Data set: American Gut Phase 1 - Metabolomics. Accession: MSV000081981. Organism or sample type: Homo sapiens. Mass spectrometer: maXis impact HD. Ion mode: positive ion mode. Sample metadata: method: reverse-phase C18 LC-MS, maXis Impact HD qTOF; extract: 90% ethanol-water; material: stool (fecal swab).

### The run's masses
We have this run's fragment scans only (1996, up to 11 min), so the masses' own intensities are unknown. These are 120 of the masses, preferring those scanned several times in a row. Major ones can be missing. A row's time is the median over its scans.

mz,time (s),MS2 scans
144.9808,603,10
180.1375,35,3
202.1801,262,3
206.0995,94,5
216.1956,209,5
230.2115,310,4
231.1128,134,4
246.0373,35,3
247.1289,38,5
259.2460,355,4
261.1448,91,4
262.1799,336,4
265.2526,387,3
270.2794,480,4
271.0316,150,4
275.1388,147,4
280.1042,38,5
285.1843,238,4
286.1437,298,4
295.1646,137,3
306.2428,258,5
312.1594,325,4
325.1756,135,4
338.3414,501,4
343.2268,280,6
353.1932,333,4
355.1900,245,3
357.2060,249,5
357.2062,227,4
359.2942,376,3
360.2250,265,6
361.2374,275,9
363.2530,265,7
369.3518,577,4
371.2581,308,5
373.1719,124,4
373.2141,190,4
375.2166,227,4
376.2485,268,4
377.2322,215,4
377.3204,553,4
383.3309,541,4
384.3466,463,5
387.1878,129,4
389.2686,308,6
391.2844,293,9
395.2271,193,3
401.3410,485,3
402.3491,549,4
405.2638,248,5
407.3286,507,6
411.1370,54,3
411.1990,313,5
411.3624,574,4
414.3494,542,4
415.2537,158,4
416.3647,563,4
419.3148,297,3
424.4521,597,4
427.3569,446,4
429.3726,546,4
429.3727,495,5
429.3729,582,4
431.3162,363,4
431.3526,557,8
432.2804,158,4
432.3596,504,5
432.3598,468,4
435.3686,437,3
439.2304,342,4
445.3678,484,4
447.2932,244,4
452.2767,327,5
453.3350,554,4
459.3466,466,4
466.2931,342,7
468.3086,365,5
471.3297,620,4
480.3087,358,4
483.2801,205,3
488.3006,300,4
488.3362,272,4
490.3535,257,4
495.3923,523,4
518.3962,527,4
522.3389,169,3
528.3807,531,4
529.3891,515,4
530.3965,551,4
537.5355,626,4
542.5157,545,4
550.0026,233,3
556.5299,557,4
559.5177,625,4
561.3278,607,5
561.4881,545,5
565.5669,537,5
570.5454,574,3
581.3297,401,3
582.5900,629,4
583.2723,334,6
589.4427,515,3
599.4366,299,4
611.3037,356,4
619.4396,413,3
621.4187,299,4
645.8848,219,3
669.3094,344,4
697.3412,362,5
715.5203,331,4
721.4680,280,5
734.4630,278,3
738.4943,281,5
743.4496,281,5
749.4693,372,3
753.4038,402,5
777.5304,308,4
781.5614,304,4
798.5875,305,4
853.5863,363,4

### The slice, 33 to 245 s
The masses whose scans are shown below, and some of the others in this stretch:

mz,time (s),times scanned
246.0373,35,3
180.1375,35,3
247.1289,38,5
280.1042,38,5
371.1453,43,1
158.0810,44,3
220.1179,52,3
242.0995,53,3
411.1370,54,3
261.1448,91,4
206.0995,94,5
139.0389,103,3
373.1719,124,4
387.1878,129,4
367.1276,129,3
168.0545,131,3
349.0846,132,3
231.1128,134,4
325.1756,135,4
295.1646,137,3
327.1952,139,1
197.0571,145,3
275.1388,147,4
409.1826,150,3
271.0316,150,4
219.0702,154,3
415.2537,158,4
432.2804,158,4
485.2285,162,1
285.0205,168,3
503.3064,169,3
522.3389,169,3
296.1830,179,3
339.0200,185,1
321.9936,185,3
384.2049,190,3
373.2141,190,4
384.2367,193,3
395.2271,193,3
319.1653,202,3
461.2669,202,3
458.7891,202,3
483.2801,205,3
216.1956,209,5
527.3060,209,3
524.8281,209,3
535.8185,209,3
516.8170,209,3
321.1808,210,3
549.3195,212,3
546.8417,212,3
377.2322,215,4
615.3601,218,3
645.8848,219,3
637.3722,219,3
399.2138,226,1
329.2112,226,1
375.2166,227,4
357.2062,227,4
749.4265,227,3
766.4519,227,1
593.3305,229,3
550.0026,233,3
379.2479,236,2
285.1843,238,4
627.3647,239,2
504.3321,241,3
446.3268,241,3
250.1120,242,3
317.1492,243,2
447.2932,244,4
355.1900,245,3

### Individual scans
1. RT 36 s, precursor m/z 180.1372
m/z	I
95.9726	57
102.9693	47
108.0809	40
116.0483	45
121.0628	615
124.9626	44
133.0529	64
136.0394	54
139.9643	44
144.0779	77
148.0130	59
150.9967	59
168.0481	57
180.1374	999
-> Neutral losses: C3H9N to 121.0628. By mass alone: 108.0809 C7H10N+.

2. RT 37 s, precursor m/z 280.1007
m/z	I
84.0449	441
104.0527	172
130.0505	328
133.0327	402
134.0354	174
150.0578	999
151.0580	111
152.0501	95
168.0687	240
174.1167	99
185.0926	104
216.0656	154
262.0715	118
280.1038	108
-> Neutral losses: C5H7NO3 to 151.0580.

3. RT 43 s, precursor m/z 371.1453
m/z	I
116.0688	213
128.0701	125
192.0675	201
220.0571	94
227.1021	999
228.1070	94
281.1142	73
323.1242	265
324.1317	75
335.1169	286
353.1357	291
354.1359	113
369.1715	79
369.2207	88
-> Neutral losses: H2O to 353.1357. By mass alone: 128.0701 C6H10NO2+.

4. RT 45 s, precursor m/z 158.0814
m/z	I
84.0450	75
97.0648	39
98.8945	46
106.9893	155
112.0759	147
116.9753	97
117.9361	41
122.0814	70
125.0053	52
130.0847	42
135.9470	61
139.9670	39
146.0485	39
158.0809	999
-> Tentative composition C7H12NO3+.

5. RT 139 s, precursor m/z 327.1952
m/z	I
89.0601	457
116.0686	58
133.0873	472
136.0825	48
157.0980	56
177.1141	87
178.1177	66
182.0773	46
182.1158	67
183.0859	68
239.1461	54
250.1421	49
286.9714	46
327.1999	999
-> By mass alone: 89.0601 C4H9O2+. Often a marker: 89.0601 (polyethylene glycol unit); isomers are possible.

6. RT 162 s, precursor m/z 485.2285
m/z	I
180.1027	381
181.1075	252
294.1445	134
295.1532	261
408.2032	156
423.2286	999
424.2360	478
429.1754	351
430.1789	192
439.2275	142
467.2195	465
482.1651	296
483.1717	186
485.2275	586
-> No annotation.

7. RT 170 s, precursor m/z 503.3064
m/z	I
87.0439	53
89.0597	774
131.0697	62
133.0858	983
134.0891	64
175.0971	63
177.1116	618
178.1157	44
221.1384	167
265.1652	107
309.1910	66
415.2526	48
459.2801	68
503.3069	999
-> Level 2: undecaethylene glycol | C22H46O12 | [M+H]+ | OCCOCCOCCOCCOCCOCCOCCOCCOCCOCCOCCO. Compound class: Organooxygen compounds.
Annotated peaks: m/z 503.3069 C22H47O12+ (precursor) | m/z 265.1652 C12H25O6+ (*CCOCCOCCOCCOCCOCCO) | m/z 221.1384 C10H21O5+ (*CCOCCOCCOCCOCCO) | m/z 177.1116 C8H17O4+ (*CCOCCOCCOCCO) | m/z 175.0971 C8H15O4+ | m/z 133.0858 C6H13O3+ (*CCOCCOCCO) | m/z 131.0697 C6H11O3+ | m/z 89.0597 C4H9O2+ (*CCOCCO) | m/z 87.0439 C4H7O2+

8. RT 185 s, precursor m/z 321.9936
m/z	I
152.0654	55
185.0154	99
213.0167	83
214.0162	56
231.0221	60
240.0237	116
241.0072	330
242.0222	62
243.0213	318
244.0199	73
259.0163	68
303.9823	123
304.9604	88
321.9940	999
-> The ion is C14H9ClNO4S+.

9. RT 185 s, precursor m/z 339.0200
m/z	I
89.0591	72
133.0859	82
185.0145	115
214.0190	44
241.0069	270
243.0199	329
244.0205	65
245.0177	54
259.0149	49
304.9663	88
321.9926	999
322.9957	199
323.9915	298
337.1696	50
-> [M+H]+ of chlorthalidone (C14H11ClN2O4S); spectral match. NS(=O)(=O)c1cc(C2(O)NC(=O)c3ccccc32)ccc1Cl. Class: Isoindoles and derivatives.
Annotated peaks: m/z 321.9926 C14H9ClNO4S+ loss of NH3 | m/z 259.0149 C14H8ClO3+ loss of H4N2OS | m/z 243.0199 C14H8ClO2+ loss of H4N2O2S

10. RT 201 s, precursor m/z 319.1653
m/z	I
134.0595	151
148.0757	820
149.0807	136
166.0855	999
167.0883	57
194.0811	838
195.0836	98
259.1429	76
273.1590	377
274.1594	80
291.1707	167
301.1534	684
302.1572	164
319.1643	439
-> Likely formula C17H22N2O4 ([M+H]+, ion C17H23N2O4+). Confidence 0.96.
Annotated peaks: m/z 319.1643 C17H23N2O4+ (precursor) | m/z 291.1707 C16H23N2O3+ loss of CO | m/z 273.1590 C16H21N2O2+ loss of CH2O2 | m/z 194.0811 C10H12NO3+ | m/z 166.0855 C9H12NO2+ | m/z 148.0757 C9H10NO+ | m/z 134.0595 C8H8NO+

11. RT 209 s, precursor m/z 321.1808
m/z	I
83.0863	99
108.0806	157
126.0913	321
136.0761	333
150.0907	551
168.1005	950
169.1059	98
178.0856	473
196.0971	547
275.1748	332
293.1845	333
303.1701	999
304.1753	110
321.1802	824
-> Likely formula C17H24N2O4 ([M+H]+, ion C17H25N2O4+). Confidence 0.90.
Annotated peaks: m/z 321.1802 C17H25N2O4+ (precursor) | m/z 303.1701 C17H23N2O3+ loss of H2O | m/z 275.1748 C16H23N2O2+ loss of CH2O2 | m/z 196.0971 C10H14NO3+ | m/z 178.0856 C10H12NO2+ | m/z 150.0907 C9H12NO+ | m/z 136.0761 C8H10NO+ | m/z 126.0913 C7H12NO+ | m/z 108.0806 C7H10N+ | m/z 83.0863 C6H11+

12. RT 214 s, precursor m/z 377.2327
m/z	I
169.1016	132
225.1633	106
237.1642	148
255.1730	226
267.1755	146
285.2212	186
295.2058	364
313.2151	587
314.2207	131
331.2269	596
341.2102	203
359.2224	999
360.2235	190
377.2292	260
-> The ion is C22H33O5+. Confidence 1.00.
Annotated peaks: m/z 377.2292 C22H33O5+ (precursor) | m/z 359.2224 C22H31O4+ loss of H2O | m/z 341.2102 C22H29O3+ loss of 2 H2O | m/z 331.2269 C21H31O3+ loss of CH2O2 | m/z 313.2151 C21H29O2+ loss of CH2O2 + H2O | m/z 295.2058 C21H27O+ | m/z 285.2212 C20H29O+ loss of C2H4O4 | m/z 225.1633 C17H21+ | m/z 169.1016 C13H13+

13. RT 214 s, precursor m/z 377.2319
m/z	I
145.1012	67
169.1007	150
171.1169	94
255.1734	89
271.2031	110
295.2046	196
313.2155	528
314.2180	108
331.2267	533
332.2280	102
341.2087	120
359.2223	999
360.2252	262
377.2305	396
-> Likely formula C22H32O5 ([M+H]+, ion C22H33O5+). Confidence 0.93.
Annotated peaks: m/z 377.2305 C22H33O5+ (precursor) | m/z 359.2223 C22H31O4+ loss of H2O | m/z 331.2267 C21H31O3+ loss of CH2O2 | m/z 313.2155 C21H29O2+ loss of CH2O2 + H2O | m/z 295.2046 C21H27O+ | m/z 255.1734 C18H23O+ | m/z 171.1169 C13H15+ | m/z 169.1007 C13H13+ | m/z 145.1012 C11H13+

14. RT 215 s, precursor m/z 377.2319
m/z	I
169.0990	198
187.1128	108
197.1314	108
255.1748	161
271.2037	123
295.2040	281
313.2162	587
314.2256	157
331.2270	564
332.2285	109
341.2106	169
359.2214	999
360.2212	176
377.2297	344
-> The ion is C22H33O5+. This scan alone may not settle the call. Confidence 0.97.
Annotated peaks: m/z 377.2297 C22H33O5+ (precursor) | m/z 359.2214 C22H31O4+ loss of H2O | m/z 341.2106 C22H29O3+ loss of 2 H2O | m/z 331.2270 C21H31O3+ loss of CH2O2 | m/z 313.2162 C21H29O2+ loss of CH2O2 + H2O | m/z 255.1748 C18H23O+ | m/z 197.1314 C15H17+

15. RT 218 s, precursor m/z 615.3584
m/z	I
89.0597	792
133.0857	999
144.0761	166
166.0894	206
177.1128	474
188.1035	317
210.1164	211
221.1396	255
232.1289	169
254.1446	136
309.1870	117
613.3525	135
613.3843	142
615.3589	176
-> The ion is C28H55O14+. Another ion of the same compound would help confirm this. Confidence 0.91.
Annotated peaks: m/z 177.1128 C8H17O4+ | m/z 133.0857 C6H13O3+ | m/z 89.0597 C4H9O2+

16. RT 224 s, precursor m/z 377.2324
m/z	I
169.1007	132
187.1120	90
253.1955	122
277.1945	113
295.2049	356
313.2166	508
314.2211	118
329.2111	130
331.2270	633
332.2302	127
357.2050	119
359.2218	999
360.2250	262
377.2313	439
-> The ion is C22H33O5+. Confidence 1.00.
Annotated peaks: m/z 377.2313 C22H33O5+ (precursor) | m/z 359.2218 C22H31O4+ loss of H2O | m/z 331.2270 C21H31O3+ loss of CH2O2 | m/z 329.2111 C21H29O3+ loss of CH4O2 | m/z 313.2166 C21H29O2+ loss of CH2O2 + H2O | m/z 295.2049 C21H27O+ | m/z 277.1945 C21H25+ | m/z 253.1955 C19H25+ | m/z 187.1120 C13H15O+ | m/z 169.1007 C13H13+

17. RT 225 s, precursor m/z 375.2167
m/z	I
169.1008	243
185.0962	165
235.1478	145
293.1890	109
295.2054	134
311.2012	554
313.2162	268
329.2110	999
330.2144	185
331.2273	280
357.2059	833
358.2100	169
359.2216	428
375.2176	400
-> The ion is C22H31O5+. Confidence 1.00.
Annotated peaks: m/z 375.2176 C22H31O5+ (precursor) | m/z 357.2059 C22H29O4+ loss of H2O | m/z 331.2273 C21H31O3+ loss of CO2 | m/z 329.2110 C21H29O3+ loss of CH2O2 | m/z 313.2162 C21H29O2+ loss of CH2O3 | m/z 311.2012 C21H27O2+ loss of CH2O2 + H2O | m/z 295.2054 C21H27O+ loss of CH4O4 | m/z 293.1890 C21H25O+ | m/z 185.0962 C13H13O+ | m/z 169.1008 C13H13+

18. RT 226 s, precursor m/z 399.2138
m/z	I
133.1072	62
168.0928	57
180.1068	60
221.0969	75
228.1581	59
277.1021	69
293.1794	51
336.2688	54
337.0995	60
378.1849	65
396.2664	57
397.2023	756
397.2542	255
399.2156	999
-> The ion is C22H32NaO5+. Another ion of the same compound would help confirm this.

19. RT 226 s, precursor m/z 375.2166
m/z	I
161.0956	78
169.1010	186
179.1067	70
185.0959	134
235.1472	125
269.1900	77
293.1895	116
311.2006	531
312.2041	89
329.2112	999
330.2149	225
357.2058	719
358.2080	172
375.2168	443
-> The ion is C22H31O5+. Confidence 1.00.
Annotated peaks: m/z 375.2168 C22H31O5+ (precursor) | m/z 357.2058 C22H29O4+ loss of H2O | m/z 329.2112 C21H29O3+ loss of CH2O2 | m/z 311.2006 C21H27O2+ loss of CH2O2 + H2O | m/z 293.1895 C21H25O+ | m/z 269.1900 C19H25O+ | m/z 185.0959 C13H13O+ | m/z 179.1067 C11H15O2+ | m/z 169.1010 C13H13+ | m/z 161.0956 C11H13O+

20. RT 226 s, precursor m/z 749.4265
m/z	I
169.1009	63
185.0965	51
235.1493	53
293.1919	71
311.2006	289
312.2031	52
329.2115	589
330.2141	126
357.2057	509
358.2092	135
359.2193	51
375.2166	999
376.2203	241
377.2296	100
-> The ion is C44H61O10+. Confidence 0.97. Class: Steroids and steroid derivatives.
Annotated peaks: m/z 375.2166 C22H31O5+ | m/z 357.2057 C22H29O4+ | m/z 329.2115 C21H29O3+ | m/z 311.2006 C21H27O2+ | m/z 185.0965 C13H13O+ | m/z 169.1009 C13H13+

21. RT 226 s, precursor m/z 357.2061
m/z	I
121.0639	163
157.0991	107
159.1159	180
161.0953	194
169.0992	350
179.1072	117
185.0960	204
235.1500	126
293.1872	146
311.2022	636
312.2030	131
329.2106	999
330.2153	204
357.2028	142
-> The ion is C22H29O4+. Confidence 0.98.
Annotated peaks: m/z 357.2028 C22H29O4+ (precursor) | m/z 329.2106 C21H29O3+ loss of CO | m/z 185.0960 C13H13O+ | m/z 179.1072 C11H15O2+ | m/z 161.0953 C11H13O+ | m/z 159.1159 C12H15+ | m/z 121.0639 C8H9O+

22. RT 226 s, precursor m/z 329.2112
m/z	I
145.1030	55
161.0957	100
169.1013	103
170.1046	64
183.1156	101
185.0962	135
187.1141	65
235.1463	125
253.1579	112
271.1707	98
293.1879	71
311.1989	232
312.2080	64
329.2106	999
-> The ion is C21H29O3+.

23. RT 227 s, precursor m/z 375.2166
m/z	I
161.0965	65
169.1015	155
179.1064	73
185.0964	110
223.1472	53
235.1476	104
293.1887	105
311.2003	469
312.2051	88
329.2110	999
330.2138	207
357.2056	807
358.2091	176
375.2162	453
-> The ion is C22H31O5+. Confidence 1.00.
Annotated peaks: m/z 375.2162 C22H31O5+ (precursor) | m/z 357.2056 C22H29O4+ loss of H2O | m/z 329.2110 C21H29O3+ loss of CH2O2 | m/z 311.2003 C21H27O2+ loss of CH2O2 + H2O | m/z 223.1472 C17H19+ | m/z 185.0964 C13H13O+ | m/z 179.1064 C11H15O2+ | m/z 169.1015 C13H13+ | m/z 161.0965 C11H13O+

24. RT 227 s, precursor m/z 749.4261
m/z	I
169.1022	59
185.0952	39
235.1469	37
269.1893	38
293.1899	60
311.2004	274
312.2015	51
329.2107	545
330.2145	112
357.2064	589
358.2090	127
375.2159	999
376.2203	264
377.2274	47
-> The ion is C44H61O10+. Confidence 0.97. Class: Steroids and steroid derivatives.
Annotated peaks: m/z 375.2159 C22H31O5+ | m/z 357.2064 C22H29O4+ | m/z 329.2107 C21H29O3+ | m/z 311.2004 C21H27O2+ | m/z 293.1899 C21H25O+

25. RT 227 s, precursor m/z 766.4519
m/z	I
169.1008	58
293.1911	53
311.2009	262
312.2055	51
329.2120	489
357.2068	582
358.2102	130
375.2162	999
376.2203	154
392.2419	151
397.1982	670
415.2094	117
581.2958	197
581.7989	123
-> The ion is C44H64NO10+. Another ion of the same compound would help confirm this. Confidence 0.92.
Annotated peaks: m/z 392.2419 C22H34NO5+ | m/z 375.2162 C22H31O5+ | m/z 357.2068 C22H29O4+ | m/z 311.2009 C21H27O2+ | m/z 169.1008 C13H13+

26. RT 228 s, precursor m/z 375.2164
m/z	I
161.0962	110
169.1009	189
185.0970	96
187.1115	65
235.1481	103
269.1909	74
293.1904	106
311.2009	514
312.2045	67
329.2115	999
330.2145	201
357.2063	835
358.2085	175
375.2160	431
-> Likely formula C22H30O5 ([M+H]+, ion C22H31O5+). Confidence 0.91.
Annotated peaks: m/z 375.2160 C22H31O5+ (precursor) | m/z 357.2063 C22H29O4+ loss of H2O | m/z 329.2115 C21H29O3+ loss of CH2O2 | m/z 311.2009 C21H27O2+ loss of CH2O2 + H2O | m/z 293.1904 C21H25O+ | m/z 187.1115 C13H15O+ | m/z 169.1009 C13H13+ | m/z 161.0962 C11H13O+

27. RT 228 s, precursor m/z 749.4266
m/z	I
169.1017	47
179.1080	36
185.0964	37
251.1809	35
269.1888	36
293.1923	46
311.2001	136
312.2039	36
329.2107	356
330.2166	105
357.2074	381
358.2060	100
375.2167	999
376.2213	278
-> Elutes with scan 26, and together they fit one molecule, C22H30O5, as [M+H]+ there and [2M+H]+ here. That would make the ion C44H61O10+.
Annotated peaks: m/z 375.2167 C22H31O5+ | m/z 329.2107 C21H29O3+ | m/z 311.2001 C21H27O2+ | m/z 169.1017 C13H13+

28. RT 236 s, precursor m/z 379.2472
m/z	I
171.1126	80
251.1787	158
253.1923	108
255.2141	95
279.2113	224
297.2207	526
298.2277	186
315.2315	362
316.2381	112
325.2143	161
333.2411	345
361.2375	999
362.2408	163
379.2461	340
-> Likely formula C22H34O5 ([M+H]+, ion C22H35O5+). Confidence 0.90.
Annotated peaks: m/z 379.2461 C22H35O5+ (precursor) | m/z 361.2375 C22H33O4+ loss of H2O | m/z 315.2315 C21H31O2+ loss of CH2O2 + H2O | m/z 297.2207 C21H29O+ | m/z 279.2113 C21H27+ | m/z 251.1787 C19H23+

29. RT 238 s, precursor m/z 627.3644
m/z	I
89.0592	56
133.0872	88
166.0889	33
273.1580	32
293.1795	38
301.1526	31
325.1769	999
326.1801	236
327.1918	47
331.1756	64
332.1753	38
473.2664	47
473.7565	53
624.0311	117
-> Tentative composition C38H52NaO6+. Another ion of the same compound would help confirm this. Confidence 0.90.
Annotated peaks: m/z 473.2664 C29H38NaO4+ | m/z 325.1769 C19H26NaO3+

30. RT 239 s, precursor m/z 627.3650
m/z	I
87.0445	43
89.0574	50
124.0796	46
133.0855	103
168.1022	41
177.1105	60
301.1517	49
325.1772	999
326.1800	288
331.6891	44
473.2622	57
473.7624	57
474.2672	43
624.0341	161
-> The ion is C38H52NaO6+. Another ion of the same compound would help confirm this. Confidence 0.95.
Annotated peaks: m/z 325.1772 C19H26NaO3+ | m/z 87.0445 C4H7O2+

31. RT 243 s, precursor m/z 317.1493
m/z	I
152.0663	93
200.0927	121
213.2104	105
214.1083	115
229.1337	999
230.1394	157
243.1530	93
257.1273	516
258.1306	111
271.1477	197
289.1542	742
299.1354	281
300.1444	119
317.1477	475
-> Likely formula C17H20N2O4 ([M+H]+, ion C17H21N2O4+). Confidence 0.92.
Annotated peaks: m/z 317.1477 C17H21N2O4+ (precursor) | m/z 289.1542 C16H21N2O3+ loss of CO | m/z 229.1337 C14H17N2O+ loss of C3H4O3

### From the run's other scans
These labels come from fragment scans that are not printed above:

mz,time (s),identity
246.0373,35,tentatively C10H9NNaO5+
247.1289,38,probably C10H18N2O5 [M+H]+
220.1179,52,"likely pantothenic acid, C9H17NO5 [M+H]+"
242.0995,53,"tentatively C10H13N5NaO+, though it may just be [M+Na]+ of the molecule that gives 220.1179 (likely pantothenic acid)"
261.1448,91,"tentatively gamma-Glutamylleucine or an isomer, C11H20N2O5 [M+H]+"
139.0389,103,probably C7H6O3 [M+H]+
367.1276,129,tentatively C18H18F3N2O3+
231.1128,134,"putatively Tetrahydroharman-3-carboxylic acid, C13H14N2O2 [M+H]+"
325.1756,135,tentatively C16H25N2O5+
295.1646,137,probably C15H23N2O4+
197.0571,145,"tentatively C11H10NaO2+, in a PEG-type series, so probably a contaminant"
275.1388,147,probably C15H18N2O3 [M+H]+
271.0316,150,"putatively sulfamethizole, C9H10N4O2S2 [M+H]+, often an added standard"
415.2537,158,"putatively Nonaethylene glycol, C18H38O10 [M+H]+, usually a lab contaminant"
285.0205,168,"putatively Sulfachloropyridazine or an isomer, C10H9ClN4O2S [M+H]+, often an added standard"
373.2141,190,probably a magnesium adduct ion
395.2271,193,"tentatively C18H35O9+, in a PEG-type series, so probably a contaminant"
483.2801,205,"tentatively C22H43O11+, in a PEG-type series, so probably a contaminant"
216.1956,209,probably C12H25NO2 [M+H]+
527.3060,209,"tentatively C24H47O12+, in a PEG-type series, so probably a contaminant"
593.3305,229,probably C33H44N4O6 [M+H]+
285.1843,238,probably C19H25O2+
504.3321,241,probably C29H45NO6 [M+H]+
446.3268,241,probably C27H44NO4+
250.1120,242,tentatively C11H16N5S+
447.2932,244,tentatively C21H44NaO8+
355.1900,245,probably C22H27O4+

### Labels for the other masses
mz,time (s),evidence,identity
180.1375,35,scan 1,unknown
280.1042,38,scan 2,unknown
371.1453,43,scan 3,unknown
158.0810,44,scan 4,tentatively C7H12NO3+
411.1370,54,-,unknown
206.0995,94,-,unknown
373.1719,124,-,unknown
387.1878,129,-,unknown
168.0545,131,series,"probably an ethoxylated polymer, in a series with steps of C2H4O"
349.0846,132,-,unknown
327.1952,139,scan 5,unknown
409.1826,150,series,"probably an ethoxylated polymer, in a series with steps of C2H4O"
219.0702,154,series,"probably an ethoxylated polymer, in a series with steps of C2H4O"
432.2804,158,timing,"probably [M+NH4]+ of the molecule that gives 415.2537 (putatively Nonaethylene glycol), usually a lab contaminant"
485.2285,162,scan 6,unknown
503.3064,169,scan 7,"putatively undecaethylene glycol, C22H46O12 [M+H]+, usually a lab contaminant"
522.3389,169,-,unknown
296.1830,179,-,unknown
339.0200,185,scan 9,"putatively chlorthalidone, C14H11ClN2O4S [M+H]+"
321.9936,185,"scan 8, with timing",probably [M+H-NH3]+ of the molecule that gives 339.0200 (putatively chlorthalidone)
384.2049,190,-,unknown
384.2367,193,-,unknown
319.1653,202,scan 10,probably C17H22N2O4 [M+H]+
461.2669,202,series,"probably an ethoxylated polymer, in a series with steps of C2H4O"
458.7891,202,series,"probably an ethoxylated polymer, in a series with steps of C2H4O"
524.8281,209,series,"probably an ethoxylated polymer, in a series with steps of C2H4O"
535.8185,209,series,"probably an ethoxylated polymer, in a series with steps of C2H4O"
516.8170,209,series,"probably an ethoxylated polymer, in a series with steps of C2H4O"
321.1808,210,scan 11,probably C17H24N2O4 [M+H]+
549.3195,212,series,"probably an ethoxylated polymer, in a series with steps of C2H4O"
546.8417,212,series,"probably an ethoxylated polymer, in a series with steps of C2H4O"
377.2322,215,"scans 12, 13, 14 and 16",probably C22H32O5 [M+H]+
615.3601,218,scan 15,"probably C28H55O14+, in a PEG-type series, so probably a contaminant"
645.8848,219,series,"probably an ethoxylated polymer, in a series with steps of C2H4O"
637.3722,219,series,"probably an ethoxylated polymer, in a series with steps of C2H4O"
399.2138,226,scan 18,probably C22H32NaO5+
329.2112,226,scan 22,probably C21H29O3+
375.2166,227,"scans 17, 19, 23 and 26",probably C22H30O5 [M+H]+
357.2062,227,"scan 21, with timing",probably [M+H-H2O]+ of the molecule that gives 375.2166 (C22H30O5)
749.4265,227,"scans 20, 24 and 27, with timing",probably [2M+H]+ of the molecule that gives 375.2166 (C22H30O5)
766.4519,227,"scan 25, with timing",probably [2M+NH4]+ of the molecule that gives 375.2166 (C22H30O5)
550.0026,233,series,"probably an ethoxylated polymer, in a series with steps of C2H4O"
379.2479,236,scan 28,probably C22H34O5 [M+H]+
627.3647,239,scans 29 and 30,tentatively C38H52NaO6+
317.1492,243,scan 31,probably C17H20N2O4 [M+H]+

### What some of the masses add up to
- At 158 s, 2 masses probably come from one molecule, putatively Nonaethylene glycol (C18H38O10), usually a lab contaminant: 415.2537 [M+H]+ and 432.2804 [M+NH4]+.
- At 185 s, 2 masses probably come from one molecule, putatively chlorthalidone (C14H11ClN2O4S): 339.0200 [M+H]+ and 321.9936 [M+H-NH3]+.
- At 227 s, 4 masses probably come from one molecule, C22H30O5: 375.2166 [M+H]+, 357.2062 [M+H-H2O]+, 749.4265 [2M+H]+ and 766.4519 [2M+NH4]+.